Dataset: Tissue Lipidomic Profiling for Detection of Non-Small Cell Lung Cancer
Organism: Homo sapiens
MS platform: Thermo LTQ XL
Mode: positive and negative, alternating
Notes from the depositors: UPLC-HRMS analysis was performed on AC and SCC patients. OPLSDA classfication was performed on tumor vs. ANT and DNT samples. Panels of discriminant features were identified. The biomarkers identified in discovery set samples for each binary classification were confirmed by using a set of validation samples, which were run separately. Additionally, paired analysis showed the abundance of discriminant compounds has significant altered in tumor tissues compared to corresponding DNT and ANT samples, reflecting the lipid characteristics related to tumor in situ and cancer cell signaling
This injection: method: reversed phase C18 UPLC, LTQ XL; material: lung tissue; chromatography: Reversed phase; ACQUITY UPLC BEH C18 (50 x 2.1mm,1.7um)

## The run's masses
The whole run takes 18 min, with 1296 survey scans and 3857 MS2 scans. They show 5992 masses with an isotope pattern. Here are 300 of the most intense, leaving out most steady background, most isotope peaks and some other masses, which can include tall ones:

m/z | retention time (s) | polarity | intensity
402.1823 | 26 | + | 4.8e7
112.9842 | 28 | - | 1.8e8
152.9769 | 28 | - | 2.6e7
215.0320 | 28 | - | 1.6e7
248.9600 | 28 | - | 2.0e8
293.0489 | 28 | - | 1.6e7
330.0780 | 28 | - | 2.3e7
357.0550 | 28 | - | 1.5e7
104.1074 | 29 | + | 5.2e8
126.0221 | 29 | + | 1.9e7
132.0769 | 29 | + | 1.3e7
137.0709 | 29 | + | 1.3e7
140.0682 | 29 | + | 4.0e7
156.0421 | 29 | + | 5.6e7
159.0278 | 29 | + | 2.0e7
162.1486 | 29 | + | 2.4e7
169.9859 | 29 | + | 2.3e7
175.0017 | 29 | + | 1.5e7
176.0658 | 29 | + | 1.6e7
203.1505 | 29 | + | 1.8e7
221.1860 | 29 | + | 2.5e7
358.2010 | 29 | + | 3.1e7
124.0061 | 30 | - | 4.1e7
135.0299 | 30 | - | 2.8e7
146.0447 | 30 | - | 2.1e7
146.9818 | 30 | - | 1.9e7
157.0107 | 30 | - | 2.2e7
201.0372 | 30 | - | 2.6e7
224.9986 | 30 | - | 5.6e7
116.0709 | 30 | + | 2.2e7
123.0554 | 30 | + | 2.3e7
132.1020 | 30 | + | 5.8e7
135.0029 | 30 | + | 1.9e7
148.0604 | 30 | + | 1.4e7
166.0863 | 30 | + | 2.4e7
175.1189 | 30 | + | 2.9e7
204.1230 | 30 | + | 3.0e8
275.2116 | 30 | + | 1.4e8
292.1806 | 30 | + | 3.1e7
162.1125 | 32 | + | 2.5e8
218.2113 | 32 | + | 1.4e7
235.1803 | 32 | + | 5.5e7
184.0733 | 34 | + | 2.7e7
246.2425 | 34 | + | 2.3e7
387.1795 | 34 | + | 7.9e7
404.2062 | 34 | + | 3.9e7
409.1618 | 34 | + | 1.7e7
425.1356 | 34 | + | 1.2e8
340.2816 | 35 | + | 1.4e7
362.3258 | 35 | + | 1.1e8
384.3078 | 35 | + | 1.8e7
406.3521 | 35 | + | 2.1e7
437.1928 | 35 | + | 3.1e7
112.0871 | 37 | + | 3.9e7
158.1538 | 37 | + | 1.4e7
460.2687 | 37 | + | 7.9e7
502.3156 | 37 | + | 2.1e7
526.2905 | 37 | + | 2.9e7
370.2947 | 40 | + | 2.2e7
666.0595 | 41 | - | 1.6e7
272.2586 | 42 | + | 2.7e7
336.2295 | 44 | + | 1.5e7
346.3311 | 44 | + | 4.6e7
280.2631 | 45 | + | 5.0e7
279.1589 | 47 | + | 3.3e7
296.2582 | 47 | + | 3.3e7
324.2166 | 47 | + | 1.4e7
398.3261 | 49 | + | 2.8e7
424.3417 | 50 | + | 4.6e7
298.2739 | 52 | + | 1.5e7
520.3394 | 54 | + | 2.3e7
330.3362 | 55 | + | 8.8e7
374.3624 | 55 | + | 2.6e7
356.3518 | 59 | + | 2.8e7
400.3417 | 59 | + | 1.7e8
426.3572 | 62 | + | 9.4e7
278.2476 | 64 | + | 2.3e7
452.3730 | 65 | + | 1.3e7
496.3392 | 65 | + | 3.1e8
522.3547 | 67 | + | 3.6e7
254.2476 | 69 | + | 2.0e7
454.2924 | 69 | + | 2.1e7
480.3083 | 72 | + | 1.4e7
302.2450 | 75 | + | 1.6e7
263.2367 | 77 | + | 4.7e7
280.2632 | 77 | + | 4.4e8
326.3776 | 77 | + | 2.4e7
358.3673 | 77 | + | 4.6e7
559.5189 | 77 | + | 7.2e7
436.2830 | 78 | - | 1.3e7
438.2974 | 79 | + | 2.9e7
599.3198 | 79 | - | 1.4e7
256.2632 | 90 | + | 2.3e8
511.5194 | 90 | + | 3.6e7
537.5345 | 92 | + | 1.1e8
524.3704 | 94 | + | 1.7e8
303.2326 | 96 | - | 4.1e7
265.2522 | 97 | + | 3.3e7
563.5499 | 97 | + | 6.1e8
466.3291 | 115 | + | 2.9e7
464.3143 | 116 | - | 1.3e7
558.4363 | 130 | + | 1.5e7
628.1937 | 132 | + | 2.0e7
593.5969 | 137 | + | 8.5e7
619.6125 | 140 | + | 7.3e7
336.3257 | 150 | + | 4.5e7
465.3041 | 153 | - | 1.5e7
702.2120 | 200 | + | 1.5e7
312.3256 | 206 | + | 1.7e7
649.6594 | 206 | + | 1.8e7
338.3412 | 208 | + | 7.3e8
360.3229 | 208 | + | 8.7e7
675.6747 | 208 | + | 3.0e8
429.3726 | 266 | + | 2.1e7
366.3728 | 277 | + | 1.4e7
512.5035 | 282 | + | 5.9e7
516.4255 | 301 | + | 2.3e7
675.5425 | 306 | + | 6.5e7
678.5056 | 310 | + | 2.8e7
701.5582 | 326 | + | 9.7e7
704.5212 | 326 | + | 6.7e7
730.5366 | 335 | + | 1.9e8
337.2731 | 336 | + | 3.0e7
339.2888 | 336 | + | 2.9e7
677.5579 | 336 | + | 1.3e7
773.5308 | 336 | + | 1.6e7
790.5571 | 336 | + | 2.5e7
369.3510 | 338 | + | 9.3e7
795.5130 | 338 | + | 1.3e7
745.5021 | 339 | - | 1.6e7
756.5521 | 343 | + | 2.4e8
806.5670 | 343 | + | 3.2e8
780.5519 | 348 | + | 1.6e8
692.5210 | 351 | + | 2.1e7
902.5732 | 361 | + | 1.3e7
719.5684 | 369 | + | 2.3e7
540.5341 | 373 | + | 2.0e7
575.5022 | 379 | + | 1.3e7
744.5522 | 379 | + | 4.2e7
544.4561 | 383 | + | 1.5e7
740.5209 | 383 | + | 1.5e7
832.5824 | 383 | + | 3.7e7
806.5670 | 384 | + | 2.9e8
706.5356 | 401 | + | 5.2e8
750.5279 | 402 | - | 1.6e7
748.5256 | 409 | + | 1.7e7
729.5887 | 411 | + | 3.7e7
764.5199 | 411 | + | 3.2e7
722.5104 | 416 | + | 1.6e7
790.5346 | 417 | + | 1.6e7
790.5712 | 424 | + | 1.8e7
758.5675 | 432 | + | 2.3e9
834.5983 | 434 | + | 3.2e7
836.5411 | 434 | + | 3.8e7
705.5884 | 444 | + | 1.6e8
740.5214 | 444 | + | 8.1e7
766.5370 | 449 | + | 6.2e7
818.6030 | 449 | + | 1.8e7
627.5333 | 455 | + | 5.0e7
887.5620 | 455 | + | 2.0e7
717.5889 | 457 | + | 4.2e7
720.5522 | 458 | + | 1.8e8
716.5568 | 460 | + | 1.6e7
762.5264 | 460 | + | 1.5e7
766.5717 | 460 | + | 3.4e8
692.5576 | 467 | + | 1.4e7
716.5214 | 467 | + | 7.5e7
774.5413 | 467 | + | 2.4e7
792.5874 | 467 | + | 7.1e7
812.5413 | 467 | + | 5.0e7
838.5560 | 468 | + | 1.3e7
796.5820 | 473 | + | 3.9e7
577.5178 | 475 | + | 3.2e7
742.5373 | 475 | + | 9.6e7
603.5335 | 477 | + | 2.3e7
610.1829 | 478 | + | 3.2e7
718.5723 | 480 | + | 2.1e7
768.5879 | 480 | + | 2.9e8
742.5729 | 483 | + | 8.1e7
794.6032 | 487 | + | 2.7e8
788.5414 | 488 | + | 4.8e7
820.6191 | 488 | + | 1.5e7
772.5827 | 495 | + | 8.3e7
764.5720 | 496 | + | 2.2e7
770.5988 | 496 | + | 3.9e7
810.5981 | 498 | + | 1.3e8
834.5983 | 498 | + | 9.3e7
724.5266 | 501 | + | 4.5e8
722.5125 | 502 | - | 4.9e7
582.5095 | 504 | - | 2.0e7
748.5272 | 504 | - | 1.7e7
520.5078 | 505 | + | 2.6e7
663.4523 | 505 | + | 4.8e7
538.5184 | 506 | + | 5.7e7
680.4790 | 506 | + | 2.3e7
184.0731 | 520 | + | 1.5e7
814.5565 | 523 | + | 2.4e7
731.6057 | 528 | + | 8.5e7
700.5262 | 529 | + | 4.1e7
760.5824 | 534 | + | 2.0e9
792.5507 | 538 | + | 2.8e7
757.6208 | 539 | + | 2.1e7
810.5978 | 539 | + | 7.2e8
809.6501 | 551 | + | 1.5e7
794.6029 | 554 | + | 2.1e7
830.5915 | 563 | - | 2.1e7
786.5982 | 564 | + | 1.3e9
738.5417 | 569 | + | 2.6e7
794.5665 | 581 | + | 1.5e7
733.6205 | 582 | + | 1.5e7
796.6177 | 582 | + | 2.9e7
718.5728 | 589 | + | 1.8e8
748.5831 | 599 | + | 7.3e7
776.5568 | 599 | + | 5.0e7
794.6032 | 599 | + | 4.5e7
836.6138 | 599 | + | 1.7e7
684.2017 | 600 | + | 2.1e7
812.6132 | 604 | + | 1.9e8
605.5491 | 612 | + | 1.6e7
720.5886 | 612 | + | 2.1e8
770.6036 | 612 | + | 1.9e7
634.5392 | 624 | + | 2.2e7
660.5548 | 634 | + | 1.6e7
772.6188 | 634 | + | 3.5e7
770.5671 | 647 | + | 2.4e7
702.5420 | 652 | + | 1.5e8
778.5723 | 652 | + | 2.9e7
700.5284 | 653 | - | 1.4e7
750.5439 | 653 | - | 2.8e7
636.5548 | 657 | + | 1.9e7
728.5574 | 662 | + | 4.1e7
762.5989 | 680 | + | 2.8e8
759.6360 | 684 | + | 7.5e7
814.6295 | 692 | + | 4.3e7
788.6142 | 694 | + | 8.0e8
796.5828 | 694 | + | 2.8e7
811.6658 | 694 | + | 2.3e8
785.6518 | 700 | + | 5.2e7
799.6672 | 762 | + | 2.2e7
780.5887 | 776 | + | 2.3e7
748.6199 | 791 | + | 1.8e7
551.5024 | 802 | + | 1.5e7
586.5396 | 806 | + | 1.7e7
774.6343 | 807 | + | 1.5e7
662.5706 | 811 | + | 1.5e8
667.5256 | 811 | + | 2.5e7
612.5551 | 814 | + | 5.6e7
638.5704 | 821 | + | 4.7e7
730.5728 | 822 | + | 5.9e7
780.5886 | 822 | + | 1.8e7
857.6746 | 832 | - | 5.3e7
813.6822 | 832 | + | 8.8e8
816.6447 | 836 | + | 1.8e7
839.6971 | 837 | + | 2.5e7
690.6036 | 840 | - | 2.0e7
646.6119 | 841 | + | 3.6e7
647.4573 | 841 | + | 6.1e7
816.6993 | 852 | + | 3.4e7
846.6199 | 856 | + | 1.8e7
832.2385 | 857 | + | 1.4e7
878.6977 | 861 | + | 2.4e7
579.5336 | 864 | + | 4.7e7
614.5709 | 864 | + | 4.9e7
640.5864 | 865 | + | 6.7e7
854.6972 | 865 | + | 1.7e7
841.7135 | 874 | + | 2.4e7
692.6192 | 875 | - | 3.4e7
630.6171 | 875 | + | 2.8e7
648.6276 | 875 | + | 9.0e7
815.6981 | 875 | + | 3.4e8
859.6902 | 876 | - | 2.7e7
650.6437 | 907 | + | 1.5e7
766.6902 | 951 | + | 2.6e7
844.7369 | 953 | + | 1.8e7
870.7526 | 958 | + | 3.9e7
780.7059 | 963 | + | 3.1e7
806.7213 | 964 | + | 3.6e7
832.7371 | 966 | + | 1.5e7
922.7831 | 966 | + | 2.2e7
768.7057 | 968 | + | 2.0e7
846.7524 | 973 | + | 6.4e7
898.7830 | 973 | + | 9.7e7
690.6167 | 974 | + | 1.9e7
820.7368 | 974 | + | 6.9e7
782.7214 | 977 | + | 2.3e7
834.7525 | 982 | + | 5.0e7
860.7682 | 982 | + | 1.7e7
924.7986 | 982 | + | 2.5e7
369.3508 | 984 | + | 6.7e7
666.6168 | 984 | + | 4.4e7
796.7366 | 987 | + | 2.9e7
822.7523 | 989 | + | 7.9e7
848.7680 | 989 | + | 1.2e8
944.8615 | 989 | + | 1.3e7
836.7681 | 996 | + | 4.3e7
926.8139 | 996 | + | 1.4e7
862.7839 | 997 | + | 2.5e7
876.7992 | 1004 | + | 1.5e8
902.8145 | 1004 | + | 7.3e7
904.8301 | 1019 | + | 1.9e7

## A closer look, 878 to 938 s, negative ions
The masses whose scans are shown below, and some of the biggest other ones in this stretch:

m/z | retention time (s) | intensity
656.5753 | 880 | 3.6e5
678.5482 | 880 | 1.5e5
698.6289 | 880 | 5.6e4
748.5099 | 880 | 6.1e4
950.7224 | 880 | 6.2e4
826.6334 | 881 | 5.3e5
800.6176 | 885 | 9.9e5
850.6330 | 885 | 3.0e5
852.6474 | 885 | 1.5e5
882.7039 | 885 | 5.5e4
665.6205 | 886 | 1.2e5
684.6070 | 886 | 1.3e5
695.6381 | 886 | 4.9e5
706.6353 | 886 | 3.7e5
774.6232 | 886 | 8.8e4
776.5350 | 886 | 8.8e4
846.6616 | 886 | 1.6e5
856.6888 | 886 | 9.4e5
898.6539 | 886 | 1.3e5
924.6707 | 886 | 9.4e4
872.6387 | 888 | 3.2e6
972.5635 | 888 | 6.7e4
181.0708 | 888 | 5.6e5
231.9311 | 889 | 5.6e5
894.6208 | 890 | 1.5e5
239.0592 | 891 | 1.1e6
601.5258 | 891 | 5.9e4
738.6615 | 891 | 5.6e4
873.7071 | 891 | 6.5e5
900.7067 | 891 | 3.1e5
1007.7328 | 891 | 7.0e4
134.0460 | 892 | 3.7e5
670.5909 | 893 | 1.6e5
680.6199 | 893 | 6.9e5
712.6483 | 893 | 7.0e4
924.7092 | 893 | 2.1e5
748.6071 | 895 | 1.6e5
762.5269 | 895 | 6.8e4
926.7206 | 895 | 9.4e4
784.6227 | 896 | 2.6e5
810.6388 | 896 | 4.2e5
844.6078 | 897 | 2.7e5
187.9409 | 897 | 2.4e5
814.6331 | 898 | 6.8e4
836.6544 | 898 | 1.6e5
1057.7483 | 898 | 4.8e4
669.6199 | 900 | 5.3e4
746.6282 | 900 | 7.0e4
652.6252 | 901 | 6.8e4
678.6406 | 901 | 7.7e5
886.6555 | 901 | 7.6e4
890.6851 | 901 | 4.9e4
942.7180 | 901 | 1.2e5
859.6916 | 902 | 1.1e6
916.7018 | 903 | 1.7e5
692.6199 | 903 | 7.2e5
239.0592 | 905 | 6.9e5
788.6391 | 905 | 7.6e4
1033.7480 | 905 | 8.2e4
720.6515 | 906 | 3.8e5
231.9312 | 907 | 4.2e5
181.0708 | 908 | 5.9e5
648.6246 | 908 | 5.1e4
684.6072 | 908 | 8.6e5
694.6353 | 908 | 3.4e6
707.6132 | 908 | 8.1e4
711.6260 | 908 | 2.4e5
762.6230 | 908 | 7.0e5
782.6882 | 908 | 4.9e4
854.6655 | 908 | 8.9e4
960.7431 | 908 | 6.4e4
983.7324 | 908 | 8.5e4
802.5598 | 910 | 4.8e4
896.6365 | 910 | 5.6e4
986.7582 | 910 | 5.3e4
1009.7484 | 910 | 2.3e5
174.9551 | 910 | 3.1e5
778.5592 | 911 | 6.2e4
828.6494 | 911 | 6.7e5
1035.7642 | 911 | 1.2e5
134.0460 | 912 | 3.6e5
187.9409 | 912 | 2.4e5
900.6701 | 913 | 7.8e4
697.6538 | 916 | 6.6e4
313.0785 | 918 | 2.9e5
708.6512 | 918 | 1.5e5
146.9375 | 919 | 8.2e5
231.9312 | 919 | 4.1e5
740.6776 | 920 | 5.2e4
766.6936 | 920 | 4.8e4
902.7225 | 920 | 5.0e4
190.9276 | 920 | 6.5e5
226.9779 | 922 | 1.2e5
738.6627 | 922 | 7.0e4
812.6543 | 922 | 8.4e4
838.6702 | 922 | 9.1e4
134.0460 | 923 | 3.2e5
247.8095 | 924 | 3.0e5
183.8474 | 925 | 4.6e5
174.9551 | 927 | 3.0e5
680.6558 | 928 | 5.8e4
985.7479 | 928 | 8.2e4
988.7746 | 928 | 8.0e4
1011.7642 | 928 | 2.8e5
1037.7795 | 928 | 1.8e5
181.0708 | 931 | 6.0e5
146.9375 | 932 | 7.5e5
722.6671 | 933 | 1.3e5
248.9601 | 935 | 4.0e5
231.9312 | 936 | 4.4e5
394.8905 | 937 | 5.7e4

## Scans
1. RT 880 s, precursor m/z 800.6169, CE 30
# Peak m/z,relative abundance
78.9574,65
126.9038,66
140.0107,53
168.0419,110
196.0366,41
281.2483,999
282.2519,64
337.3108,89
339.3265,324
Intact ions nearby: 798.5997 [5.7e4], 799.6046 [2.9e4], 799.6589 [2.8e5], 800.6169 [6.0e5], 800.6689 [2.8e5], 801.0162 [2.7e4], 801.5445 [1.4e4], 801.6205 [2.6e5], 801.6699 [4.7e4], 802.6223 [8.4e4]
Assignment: The fragments point to phosphatidylethanolamine: PE 18:1_22:0, C45H88NO8P, [M-H]-.
Peaks:
339.3265 C22H43O2-
337.3108 C22H41O2-
281.2483 C18H33O2-
168.0419 C8H8O4-•
140.0107 C2H7NO4P-

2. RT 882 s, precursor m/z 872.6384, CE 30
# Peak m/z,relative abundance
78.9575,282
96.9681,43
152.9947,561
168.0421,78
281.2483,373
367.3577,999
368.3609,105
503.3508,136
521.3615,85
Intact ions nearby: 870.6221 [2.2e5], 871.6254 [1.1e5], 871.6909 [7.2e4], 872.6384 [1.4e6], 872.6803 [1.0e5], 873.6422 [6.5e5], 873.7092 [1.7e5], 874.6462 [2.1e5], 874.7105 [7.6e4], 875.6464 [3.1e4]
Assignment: Ion formula C48H91NO10P-; adduct and structure open. Confidence 0.99.
Peaks:
521.3615 C27H54O7P-
503.3508 C27H52O6P-
367.3577 C24H47O2-
281.2483 C18H33O2-
168.0421 C4H11NO4P-
152.9947 C3H6O5P-

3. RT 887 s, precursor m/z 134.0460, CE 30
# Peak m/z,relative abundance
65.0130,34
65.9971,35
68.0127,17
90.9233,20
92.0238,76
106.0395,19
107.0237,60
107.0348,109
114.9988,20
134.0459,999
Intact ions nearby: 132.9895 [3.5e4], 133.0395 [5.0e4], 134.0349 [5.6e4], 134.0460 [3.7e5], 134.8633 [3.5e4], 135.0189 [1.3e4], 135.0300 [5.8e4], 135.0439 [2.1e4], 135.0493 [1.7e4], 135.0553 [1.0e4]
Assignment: Precursor loses HCN to 107.0348. Low-mass fragments fit 107.0348 C3H7O4-.

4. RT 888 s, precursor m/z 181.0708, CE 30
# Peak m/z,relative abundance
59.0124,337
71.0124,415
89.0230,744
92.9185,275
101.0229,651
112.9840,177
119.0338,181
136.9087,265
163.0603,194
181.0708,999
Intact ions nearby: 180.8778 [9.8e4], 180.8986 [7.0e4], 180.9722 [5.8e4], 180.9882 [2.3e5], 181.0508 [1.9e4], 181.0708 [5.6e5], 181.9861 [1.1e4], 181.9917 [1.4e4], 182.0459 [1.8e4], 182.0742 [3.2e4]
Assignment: Best ion formula, uncertain: C6H13O6-. The call may need more than this one scan.

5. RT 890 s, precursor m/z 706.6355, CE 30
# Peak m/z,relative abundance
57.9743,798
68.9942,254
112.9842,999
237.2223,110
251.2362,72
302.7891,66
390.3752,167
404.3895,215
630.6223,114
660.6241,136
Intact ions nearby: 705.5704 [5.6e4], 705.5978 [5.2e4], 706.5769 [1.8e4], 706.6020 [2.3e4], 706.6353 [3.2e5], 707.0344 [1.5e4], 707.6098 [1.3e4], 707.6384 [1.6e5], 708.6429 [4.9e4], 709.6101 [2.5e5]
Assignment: Best ion formula, uncertain: C44H84NO5-. Some main peaks are unassigned, so the spectrum may be mixed.

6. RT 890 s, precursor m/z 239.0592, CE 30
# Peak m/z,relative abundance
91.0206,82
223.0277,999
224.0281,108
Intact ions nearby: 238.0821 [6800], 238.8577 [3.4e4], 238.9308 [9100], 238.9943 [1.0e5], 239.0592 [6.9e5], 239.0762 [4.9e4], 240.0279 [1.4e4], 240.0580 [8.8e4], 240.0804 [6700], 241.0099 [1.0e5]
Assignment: Ranked ion formulas (unconfirmed): C8H15O6S-, score 0.14; C11H12ClN2O2-, score 0.08.

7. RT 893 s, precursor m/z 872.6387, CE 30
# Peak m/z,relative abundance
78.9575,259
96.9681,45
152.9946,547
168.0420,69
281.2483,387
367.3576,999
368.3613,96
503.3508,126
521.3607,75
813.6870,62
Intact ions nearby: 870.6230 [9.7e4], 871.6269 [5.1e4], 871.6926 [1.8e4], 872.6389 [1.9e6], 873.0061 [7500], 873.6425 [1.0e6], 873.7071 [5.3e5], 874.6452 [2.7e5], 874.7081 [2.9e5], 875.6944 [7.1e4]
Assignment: Ion C48H91NO10P-, likely [M-H]- of C48H92NO10P; structure open. Confidence 0.96.
Peaks:
521.3607 C27H54O7P-
503.3508 C27H52O6P-
367.3576 C24H47O2-
281.2483 C18H33O2-
168.0420 C4H11NO4P-

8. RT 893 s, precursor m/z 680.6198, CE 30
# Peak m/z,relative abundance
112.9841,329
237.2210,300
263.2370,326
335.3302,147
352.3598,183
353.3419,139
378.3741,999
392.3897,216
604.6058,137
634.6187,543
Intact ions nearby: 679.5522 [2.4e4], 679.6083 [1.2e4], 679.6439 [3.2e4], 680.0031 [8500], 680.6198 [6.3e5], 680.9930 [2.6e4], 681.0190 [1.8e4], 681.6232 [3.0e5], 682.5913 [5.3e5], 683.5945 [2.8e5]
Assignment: [M+HCOO]- of Cer 41:1;O2, C41H81NO3.

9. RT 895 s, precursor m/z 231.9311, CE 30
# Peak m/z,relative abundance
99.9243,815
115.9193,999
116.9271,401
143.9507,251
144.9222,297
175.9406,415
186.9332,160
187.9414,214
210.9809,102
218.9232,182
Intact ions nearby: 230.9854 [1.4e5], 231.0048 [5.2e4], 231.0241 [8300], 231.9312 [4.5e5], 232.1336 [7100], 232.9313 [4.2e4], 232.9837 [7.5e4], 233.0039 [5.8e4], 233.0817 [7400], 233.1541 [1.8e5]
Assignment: Reads as inorganic or metal-containing ion. Confidence 0.80.

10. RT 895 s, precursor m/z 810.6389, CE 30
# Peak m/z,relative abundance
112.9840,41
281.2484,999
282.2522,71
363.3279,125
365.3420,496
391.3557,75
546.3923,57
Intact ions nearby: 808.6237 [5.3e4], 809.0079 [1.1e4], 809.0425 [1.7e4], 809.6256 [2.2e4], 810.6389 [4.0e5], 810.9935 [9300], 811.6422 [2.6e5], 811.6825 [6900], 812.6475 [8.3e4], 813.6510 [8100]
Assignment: Ion C47H89NO7P-, likely [M-H]- of C47H90NO7P; structure open. Confidence 0.90. Class: Glycerophospholipids.
Peaks:
546.3923 C29H57NO6P-
365.3420 C24H45O2-
363.3279 C24H43O2-
281.2484 C18H33O2-

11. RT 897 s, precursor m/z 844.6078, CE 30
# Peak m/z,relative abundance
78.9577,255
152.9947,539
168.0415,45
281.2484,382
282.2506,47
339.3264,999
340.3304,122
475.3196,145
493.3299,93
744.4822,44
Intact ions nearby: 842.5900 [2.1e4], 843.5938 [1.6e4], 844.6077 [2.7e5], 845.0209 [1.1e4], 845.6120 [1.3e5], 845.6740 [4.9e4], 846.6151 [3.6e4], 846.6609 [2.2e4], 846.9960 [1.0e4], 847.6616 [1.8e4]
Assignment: Best ion formula, uncertain: C46H87NO10P-. The call may need more than this one scan. Confidence 0.64.
Peaks:
744.4822 C39H71NO10P- loss of C7H16
493.3299 C25H50O7P-
475.3196 C25H48O6P-
339.3264 C22H43O2-
281.2484 C18H33O2-
152.9947 C3H6O5P-

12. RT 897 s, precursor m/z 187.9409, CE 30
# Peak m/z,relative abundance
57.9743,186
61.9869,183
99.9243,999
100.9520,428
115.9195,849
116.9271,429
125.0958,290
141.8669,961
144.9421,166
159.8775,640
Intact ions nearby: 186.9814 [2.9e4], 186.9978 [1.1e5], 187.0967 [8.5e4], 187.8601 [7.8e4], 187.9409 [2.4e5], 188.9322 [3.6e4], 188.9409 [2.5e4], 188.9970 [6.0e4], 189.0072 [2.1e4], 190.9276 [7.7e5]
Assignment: Reads as inorganic or metal-containing ion. Confidence 0.80.

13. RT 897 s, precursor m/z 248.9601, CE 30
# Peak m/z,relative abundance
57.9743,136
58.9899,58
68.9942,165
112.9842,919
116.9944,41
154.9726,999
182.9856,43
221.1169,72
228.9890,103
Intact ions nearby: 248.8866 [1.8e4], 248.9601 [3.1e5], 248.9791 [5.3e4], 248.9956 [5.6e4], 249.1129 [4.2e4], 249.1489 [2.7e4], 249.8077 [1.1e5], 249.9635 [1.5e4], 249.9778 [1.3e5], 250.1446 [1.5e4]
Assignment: Reads as inorganic or metal-containing ion. Confidence 0.80.

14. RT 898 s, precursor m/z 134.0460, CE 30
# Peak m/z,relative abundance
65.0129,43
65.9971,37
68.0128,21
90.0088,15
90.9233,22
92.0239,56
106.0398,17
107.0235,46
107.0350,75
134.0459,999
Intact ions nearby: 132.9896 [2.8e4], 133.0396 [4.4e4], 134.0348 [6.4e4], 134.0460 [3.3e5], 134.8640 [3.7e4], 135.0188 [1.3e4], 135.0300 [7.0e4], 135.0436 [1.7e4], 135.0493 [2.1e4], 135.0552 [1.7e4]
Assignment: Precursor loses HCN to 107.0350. Low-mass fragments fit 107.0350 C3H7O4-.

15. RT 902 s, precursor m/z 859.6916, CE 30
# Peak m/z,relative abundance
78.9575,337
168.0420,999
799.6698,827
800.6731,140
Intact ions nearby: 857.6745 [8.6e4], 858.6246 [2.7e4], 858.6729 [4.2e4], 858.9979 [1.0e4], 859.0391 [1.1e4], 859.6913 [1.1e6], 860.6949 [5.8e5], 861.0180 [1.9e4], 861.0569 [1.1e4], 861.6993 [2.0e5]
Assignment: Fragments are those of a sphingomyelin. Mass fits SM 42:1;O2, C47H95N2O6P, as [M+HCOO]-. Only the total of carbons and double bonds is known.
Peaks:
799.6698 C46H92N2O6P- loss of C2H4O2
168.0420 C4H11NO4P-

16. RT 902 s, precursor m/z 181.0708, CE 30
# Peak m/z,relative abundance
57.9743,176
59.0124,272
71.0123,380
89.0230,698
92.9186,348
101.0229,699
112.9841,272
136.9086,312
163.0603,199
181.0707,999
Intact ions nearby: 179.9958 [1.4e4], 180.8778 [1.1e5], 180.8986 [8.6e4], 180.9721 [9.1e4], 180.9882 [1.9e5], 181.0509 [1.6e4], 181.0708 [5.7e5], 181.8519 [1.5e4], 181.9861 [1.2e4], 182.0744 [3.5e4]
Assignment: Ion formula C6H13O6-; adduct and structure open.

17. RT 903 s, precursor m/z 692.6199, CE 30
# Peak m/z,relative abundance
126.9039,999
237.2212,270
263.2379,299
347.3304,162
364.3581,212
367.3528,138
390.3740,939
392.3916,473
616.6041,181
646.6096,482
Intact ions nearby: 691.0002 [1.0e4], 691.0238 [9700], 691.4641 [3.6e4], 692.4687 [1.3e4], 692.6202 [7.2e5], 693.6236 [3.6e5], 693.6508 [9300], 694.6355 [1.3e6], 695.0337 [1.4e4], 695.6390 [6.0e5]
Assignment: Ion formula C43H82NO5-; adduct and structure open. Confidence 1.00. Class: Sphingolipids.
Peaks:
616.6041 C41H78NO2- loss of C2H4O3
390.3740 C26H48NO-
364.3581 C24H46NO-
347.3304 C24H43O-
263.2379 C18H31O-
237.2212 C16H29O-

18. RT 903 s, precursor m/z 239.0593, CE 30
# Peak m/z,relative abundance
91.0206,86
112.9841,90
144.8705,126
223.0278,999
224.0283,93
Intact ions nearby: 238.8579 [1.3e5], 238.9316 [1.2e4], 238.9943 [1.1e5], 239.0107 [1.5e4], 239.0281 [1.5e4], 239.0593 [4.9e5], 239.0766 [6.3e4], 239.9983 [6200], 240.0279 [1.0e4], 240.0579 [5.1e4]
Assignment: Ranked ion formulas (unconfirmed): C8H15O6S-, score 0.15.

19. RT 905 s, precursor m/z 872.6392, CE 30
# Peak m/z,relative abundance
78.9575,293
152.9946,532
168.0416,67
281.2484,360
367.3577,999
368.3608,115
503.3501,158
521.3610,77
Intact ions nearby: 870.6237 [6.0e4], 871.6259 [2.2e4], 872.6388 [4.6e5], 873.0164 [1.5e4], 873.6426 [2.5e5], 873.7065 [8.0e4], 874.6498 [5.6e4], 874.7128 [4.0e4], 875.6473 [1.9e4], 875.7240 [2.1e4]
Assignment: Ion formula C48H91NO10P-; adduct and structure open. Confidence 0.99.
Peaks:
521.3610 C27H54O7P-
503.3501 C27H52O6P-
367.3577 C24H47O2-
281.2484 C18H33O2-

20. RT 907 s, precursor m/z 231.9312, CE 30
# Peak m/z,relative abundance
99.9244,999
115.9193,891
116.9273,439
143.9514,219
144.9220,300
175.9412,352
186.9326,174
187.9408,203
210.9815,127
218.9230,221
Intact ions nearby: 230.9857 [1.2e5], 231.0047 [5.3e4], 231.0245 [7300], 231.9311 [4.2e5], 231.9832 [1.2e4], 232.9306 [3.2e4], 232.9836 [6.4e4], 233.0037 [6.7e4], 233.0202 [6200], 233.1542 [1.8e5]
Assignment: Reads as inorganic or metal-containing ion. Confidence 0.80.

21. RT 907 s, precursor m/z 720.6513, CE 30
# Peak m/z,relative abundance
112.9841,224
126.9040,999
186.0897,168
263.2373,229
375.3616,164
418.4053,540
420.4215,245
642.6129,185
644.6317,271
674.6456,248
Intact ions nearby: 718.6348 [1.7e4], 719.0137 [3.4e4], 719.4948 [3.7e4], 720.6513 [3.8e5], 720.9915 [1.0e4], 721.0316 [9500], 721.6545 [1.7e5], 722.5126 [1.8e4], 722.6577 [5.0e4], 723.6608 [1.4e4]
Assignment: Best ion formula, uncertain: C45H86NO5-.

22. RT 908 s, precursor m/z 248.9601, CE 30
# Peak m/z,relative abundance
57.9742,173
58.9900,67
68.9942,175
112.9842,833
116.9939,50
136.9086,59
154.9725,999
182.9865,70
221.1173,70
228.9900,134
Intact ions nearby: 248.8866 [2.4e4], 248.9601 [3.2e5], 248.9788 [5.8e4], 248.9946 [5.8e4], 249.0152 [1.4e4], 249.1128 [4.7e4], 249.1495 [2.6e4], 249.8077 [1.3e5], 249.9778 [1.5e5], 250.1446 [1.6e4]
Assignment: Reads as inorganic or metal-containing ion. Confidence 0.80.

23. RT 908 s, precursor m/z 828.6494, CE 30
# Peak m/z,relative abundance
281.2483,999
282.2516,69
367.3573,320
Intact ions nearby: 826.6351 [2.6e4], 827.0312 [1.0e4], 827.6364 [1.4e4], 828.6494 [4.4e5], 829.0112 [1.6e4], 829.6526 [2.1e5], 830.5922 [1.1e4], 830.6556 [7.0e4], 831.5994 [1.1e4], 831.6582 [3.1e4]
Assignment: phosphatidylethanolamine; PE 18:1_24:0; C47H92NO8P; [M-H]-. Chain lengths come from the fragments; sn-positions and double-bond positions are open.
Peaks:
367.3573 C24H47O2-
281.2483 C18H33O2-

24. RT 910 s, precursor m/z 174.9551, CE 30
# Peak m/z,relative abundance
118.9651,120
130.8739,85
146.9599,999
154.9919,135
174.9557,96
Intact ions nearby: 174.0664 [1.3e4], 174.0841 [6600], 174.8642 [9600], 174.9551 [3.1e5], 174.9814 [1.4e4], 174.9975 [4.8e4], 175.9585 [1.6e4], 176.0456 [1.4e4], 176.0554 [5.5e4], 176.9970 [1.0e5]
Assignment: Reads as calcium adduct ion (CaC3H3O6-). Confidence 0.89.

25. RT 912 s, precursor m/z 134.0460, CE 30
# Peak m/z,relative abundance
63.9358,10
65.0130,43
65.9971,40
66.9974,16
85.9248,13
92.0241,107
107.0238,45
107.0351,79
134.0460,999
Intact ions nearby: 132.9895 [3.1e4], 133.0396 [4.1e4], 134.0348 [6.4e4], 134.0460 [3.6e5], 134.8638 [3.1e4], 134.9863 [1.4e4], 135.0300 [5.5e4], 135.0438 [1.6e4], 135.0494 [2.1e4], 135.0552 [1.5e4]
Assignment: Precursor loses HCN to 107.0351. Low-mass fragments fit 107.0351 C3H7O4-.

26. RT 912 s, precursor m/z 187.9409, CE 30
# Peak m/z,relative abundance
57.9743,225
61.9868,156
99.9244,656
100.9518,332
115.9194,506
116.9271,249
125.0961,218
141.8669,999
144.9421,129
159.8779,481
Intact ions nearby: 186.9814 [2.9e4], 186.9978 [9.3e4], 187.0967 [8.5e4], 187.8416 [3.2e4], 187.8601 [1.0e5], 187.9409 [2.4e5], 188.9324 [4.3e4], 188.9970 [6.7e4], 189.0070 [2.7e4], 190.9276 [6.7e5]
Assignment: Reads as inorganic or metal-containing ion. Confidence 0.80.

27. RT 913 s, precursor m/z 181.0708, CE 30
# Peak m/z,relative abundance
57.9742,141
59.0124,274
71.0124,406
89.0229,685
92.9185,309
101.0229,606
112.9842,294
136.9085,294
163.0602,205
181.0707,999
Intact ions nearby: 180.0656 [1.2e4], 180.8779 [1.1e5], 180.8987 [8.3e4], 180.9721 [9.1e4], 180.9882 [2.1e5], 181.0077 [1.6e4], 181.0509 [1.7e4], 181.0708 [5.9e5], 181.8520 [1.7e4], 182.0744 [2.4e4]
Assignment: Ion formula C6H13O6-; adduct and structure open.

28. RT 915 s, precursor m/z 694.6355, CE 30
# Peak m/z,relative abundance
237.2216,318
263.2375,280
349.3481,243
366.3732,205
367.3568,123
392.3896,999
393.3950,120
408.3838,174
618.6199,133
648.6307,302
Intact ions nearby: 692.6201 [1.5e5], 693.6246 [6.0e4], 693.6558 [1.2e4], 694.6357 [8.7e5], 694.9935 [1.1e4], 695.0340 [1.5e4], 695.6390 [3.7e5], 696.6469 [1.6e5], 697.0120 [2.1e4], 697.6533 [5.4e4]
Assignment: Ion formula C43H84NO5-; adduct and structure open. Confidence 1.00.
Peaks:
648.6307 C42H82NO3- loss of CH2O2
618.6199 C41H80NO2- loss of C2H4O3
408.3838 C26H50NO2-
392.3896 C26H50NO-
367.3568 C24H47O2-
366.3732 C24H48NO-
349.3481 C24H45O-
263.2375 C18H31O-
237.2216 C16H29O-

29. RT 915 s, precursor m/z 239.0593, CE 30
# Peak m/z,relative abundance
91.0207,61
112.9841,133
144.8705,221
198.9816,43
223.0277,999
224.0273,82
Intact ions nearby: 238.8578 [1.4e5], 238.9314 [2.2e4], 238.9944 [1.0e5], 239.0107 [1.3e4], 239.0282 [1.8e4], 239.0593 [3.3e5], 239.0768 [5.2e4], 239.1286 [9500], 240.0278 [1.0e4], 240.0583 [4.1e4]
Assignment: Ranked ion formulas (unconfirmed): C8H15O6S-, score 0.13. The spectrum may be mixed.

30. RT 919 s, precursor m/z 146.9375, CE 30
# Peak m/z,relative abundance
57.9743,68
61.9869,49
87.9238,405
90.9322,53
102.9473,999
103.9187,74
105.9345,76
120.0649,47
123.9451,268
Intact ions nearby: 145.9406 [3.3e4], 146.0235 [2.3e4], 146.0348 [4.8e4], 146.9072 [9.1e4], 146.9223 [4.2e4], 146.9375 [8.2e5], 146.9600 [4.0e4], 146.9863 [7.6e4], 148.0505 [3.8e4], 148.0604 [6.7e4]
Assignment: Reads as inorganic or metal-containing ion. Confidence 0.80.

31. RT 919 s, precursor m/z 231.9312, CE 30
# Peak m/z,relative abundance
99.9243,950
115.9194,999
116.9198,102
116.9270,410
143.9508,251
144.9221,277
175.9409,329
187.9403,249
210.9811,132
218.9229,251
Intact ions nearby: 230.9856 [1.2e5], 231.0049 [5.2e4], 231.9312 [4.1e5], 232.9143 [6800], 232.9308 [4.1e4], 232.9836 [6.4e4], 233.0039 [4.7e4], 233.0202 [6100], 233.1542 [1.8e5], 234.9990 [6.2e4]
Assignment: Reads as inorganic or metal-containing ion. Confidence 0.80.

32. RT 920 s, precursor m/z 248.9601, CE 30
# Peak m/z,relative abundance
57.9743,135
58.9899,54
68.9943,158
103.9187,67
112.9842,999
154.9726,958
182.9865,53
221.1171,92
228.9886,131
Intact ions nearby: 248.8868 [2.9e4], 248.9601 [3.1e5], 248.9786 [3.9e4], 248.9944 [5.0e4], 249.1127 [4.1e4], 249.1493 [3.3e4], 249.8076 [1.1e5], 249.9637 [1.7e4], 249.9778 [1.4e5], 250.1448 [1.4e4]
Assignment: Reads as inorganic or metal-containing ion. Confidence 0.80.

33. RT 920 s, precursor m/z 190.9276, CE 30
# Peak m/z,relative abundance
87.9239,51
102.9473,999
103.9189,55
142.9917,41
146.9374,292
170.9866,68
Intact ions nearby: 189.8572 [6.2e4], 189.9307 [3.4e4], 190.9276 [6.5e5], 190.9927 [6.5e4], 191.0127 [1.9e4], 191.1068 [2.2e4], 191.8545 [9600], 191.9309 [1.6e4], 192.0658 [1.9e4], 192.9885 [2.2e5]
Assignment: Reads as inorganic or metal-containing ion. Confidence 0.80.

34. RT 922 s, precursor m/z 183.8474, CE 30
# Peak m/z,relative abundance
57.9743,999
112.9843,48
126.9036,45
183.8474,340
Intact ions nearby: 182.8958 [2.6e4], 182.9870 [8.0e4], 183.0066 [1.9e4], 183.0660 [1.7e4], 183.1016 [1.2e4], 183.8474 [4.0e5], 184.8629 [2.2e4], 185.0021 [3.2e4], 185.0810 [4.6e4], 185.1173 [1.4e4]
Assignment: Reads as inorganic or metal-containing ion. Confidence 0.80.

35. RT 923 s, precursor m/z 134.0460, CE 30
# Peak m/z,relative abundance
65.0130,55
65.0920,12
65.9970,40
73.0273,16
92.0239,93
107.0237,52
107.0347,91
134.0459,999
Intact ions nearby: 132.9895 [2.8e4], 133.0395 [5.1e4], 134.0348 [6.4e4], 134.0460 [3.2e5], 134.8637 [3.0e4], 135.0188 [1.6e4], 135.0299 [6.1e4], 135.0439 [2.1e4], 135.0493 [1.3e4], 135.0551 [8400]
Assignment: Precursor loses HCN to 107.0347. Low-mass fragments fit 107.0347 C3H7O4-.

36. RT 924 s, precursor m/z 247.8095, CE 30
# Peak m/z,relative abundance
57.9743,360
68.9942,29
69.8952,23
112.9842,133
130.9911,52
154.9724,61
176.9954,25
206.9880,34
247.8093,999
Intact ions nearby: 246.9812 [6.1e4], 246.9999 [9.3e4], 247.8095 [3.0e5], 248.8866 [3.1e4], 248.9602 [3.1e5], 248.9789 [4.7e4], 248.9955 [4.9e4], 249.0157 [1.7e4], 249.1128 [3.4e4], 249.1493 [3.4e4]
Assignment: Reads as inorganic or metal-containing ion. Confidence 0.80.

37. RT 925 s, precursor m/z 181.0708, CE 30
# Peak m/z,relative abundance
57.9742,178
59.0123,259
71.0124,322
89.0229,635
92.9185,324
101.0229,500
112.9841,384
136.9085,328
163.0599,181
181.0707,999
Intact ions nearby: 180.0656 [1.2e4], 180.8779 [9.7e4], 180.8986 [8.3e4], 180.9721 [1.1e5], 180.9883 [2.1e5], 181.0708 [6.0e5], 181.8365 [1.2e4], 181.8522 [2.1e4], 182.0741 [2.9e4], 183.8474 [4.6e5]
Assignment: Ion formula C6H13O6-; adduct and structure open.

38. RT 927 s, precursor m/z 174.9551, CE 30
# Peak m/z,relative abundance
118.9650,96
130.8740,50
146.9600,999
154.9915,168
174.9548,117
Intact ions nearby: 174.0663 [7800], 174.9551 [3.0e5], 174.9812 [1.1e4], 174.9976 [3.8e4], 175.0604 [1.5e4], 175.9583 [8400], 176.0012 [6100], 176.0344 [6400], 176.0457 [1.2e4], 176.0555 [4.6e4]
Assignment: Reads as calcium adduct ion (CaC3H3O6-). Confidence 0.89.

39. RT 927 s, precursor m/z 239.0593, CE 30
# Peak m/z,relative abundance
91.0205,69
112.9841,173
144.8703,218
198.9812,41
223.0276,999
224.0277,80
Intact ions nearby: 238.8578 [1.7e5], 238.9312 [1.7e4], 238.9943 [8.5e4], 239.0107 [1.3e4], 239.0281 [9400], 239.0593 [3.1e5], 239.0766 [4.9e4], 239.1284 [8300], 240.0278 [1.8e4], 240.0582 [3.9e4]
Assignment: Ranked ion formulas (unconfirmed): C8H15O6S-, score 0.16. The spectrum may be mixed.

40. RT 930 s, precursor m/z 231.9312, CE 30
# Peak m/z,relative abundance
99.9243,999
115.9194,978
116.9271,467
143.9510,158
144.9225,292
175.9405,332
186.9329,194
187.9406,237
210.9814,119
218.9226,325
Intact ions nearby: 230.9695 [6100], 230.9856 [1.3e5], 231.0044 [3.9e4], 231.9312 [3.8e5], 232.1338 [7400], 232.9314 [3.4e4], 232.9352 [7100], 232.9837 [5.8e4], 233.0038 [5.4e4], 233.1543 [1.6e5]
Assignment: Reads as inorganic or metal-containing ion. Confidence 0.80.

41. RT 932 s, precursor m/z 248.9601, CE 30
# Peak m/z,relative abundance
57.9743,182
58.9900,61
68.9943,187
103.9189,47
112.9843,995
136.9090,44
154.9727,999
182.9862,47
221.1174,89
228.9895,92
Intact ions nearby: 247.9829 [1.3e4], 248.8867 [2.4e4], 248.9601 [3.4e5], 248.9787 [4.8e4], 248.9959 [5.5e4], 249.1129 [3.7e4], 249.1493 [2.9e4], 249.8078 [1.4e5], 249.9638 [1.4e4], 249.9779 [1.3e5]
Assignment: Reads as inorganic or metal-containing ion. Confidence 0.80.

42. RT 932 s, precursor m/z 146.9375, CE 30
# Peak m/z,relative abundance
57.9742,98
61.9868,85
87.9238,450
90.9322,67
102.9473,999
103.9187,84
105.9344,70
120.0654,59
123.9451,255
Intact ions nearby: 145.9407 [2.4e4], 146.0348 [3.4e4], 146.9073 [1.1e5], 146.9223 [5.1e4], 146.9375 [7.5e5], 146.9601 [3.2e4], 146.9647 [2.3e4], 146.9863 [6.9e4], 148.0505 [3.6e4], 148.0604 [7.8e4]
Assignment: Reads as inorganic or metal-containing ion. Confidence 0.80.

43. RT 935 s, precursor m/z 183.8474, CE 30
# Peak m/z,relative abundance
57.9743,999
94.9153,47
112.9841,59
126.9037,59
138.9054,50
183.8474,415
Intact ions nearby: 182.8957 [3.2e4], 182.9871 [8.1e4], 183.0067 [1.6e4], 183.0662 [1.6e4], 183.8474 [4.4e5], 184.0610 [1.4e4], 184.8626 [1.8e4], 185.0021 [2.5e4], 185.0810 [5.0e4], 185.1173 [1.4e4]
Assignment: Reads as inorganic or metal-containing ion. Confidence 0.80.

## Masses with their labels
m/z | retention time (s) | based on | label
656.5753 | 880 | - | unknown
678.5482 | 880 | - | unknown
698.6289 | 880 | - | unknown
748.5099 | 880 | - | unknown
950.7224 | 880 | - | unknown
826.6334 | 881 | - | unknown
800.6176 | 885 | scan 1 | PE 18:1_22:0, C45H88NO8P [M-H]-
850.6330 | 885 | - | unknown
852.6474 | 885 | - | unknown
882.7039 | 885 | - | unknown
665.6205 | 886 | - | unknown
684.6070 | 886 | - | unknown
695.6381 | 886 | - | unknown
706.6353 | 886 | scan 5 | tentatively C44H84NO5- (the spectrum may be mixed)
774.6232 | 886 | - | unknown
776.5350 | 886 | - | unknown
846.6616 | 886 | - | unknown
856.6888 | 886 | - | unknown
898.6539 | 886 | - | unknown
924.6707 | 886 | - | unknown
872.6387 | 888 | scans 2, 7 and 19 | probably C48H92NO10P [M-H]-
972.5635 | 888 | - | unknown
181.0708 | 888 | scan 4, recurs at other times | tentatively C6H13O6- (perhaps background, or a peak's tail)
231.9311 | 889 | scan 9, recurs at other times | probably an inorganic or metal-containing ion (perhaps background, or a peak's tail)
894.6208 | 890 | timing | probably [M+Na-2H]- of the molecule that gives 872.6387 (C48H92NO10P)
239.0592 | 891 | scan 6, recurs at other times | unknown (perhaps background, or a peak's tail)
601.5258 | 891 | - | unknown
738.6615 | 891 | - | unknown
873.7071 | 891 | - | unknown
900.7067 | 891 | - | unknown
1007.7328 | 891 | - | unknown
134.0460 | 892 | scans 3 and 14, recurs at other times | unknown (perhaps background, or a peak's tail)
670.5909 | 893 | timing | probably [M+Cl]- of the molecule that gives 680.6199 (likely Cer 41:1;O2)
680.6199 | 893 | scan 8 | likely Cer 41:1;O2, C41H81NO3 [M+HCOO]-
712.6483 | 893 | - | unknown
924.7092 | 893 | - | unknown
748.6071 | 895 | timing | probably [M+HCOO+HCOONa]- of the molecule that gives 680.6199 (likely Cer 41:1;O2)
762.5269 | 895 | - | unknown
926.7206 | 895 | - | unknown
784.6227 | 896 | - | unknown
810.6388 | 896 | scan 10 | probably C47H90NO7P [M-H]-
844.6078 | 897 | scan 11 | tentatively C46H87NO10P-
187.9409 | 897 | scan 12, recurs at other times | probably an inorganic or metal-containing ion (perhaps background, or a peak's tail)
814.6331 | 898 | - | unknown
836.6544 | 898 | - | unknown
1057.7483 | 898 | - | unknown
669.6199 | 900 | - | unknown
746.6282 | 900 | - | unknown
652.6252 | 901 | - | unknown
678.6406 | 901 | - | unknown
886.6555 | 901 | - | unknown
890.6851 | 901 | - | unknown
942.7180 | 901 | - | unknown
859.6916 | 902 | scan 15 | SM 42:1;O2, C47H95N2O6P [M+HCOO]-
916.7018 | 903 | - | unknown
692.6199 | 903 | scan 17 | C43H82NO5-
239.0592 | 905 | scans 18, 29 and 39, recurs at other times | unknown (perhaps background, or a peak's tail)
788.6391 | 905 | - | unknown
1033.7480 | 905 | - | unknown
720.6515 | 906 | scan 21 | tentatively C45H86NO5-
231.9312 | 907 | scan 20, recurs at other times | probably an inorganic or metal-containing ion (perhaps background, or a peak's tail)
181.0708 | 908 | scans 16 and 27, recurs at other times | probably C6H13O6- (perhaps background, or a peak's tail)
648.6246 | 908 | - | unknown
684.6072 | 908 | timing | probably [M+Cl]- of the molecule that gives 694.6353 (C42H83NO3)
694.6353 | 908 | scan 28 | C43H84NO5-, which with 684.6072, 711.6260 and 762.6230 fits [M+HCOO]- of C42H83NO3
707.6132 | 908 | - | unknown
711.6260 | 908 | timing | probably [M+NO3]- of the molecule that gives 694.6353 (C42H83NO3)
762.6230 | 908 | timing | probably [M+HCOO+HCOONa]- of the molecule that gives 694.6353 (C42H83NO3)
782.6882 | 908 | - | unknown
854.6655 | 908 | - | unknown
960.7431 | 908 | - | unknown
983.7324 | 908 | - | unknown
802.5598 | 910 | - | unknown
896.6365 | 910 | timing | probably [M-H+HCOONa]- of the molecule that gives 828.6494 (PE 18:1_24:0)
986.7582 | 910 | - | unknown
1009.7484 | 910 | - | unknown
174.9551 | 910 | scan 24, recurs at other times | probably a calcium adduct ion (perhaps background, or a peak's tail)
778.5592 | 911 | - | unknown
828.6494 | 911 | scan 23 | PE 18:1_24:0, C47H92NO8P [M-H]-
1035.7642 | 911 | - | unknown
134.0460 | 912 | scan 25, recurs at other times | unknown (perhaps background, or a peak's tail)
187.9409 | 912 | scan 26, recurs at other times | probably an inorganic or metal-containing ion (perhaps background, or a peak's tail)
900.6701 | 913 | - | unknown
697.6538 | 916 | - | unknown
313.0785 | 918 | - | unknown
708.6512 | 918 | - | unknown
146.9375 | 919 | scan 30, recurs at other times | probably an inorganic or metal-containing ion (perhaps background, or a peak's tail)
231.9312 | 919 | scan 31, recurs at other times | probably an inorganic or metal-containing ion (perhaps background, or a peak's tail)
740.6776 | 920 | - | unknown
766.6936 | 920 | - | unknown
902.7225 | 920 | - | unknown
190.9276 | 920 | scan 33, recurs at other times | probably an inorganic or metal-containing ion (perhaps background, or a peak's tail)
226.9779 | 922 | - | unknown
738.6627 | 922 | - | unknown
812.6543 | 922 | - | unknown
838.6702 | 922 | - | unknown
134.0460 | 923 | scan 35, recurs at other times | unknown (perhaps background, or a peak's tail)
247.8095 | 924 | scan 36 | probably an inorganic or metal-containing ion
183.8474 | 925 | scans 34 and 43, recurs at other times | probably an inorganic or metal-containing ion (perhaps background, or a peak's tail)
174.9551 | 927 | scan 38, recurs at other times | probably a calcium adduct ion (perhaps background, or a peak's tail)
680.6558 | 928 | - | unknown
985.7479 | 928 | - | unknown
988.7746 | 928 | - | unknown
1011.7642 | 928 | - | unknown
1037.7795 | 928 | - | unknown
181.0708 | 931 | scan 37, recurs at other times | probably C6H13O6- (perhaps background, or a peak's tail)
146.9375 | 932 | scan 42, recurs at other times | probably an inorganic or metal-containing ion (perhaps background, or a peak's tail)
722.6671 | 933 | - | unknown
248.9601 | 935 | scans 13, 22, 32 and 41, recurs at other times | probably an inorganic or metal-containing ion (perhaps background, or a peak's tail)
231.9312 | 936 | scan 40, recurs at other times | probably an inorganic or metal-containing ion (perhaps background, or a peak's tail)
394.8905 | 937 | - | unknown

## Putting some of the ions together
- At 888 s, 2 masses probably come from one molecule, C48H92NO10P: 872.6387 [M-H]- and 894.6208 [M+Na-2H]-.
- At 893 s, 3 masses probably come from one molecule, likely Cer 41:1;O2 (C41H81NO3): 680.6199 [M+HCOO]-, 670.5909 [M+Cl]- and 748.6071 [M+HCOO+HCOONa]-.
- At 908 s, 4 masses probably come from one molecule, C42H83NO3: 694.6353 [M+HCOO]-, 684.6072 [M+Cl]-, 711.6260 [M+NO3]- and 762.6230 [M+HCOO+HCOONa]-.
- At 911 s, 2 masses probably come from one molecule, PE 18:1_24:0 (C47H92NO8P): 828.6494 [M-H]- and 896.6365 [M-H+HCOONa]-.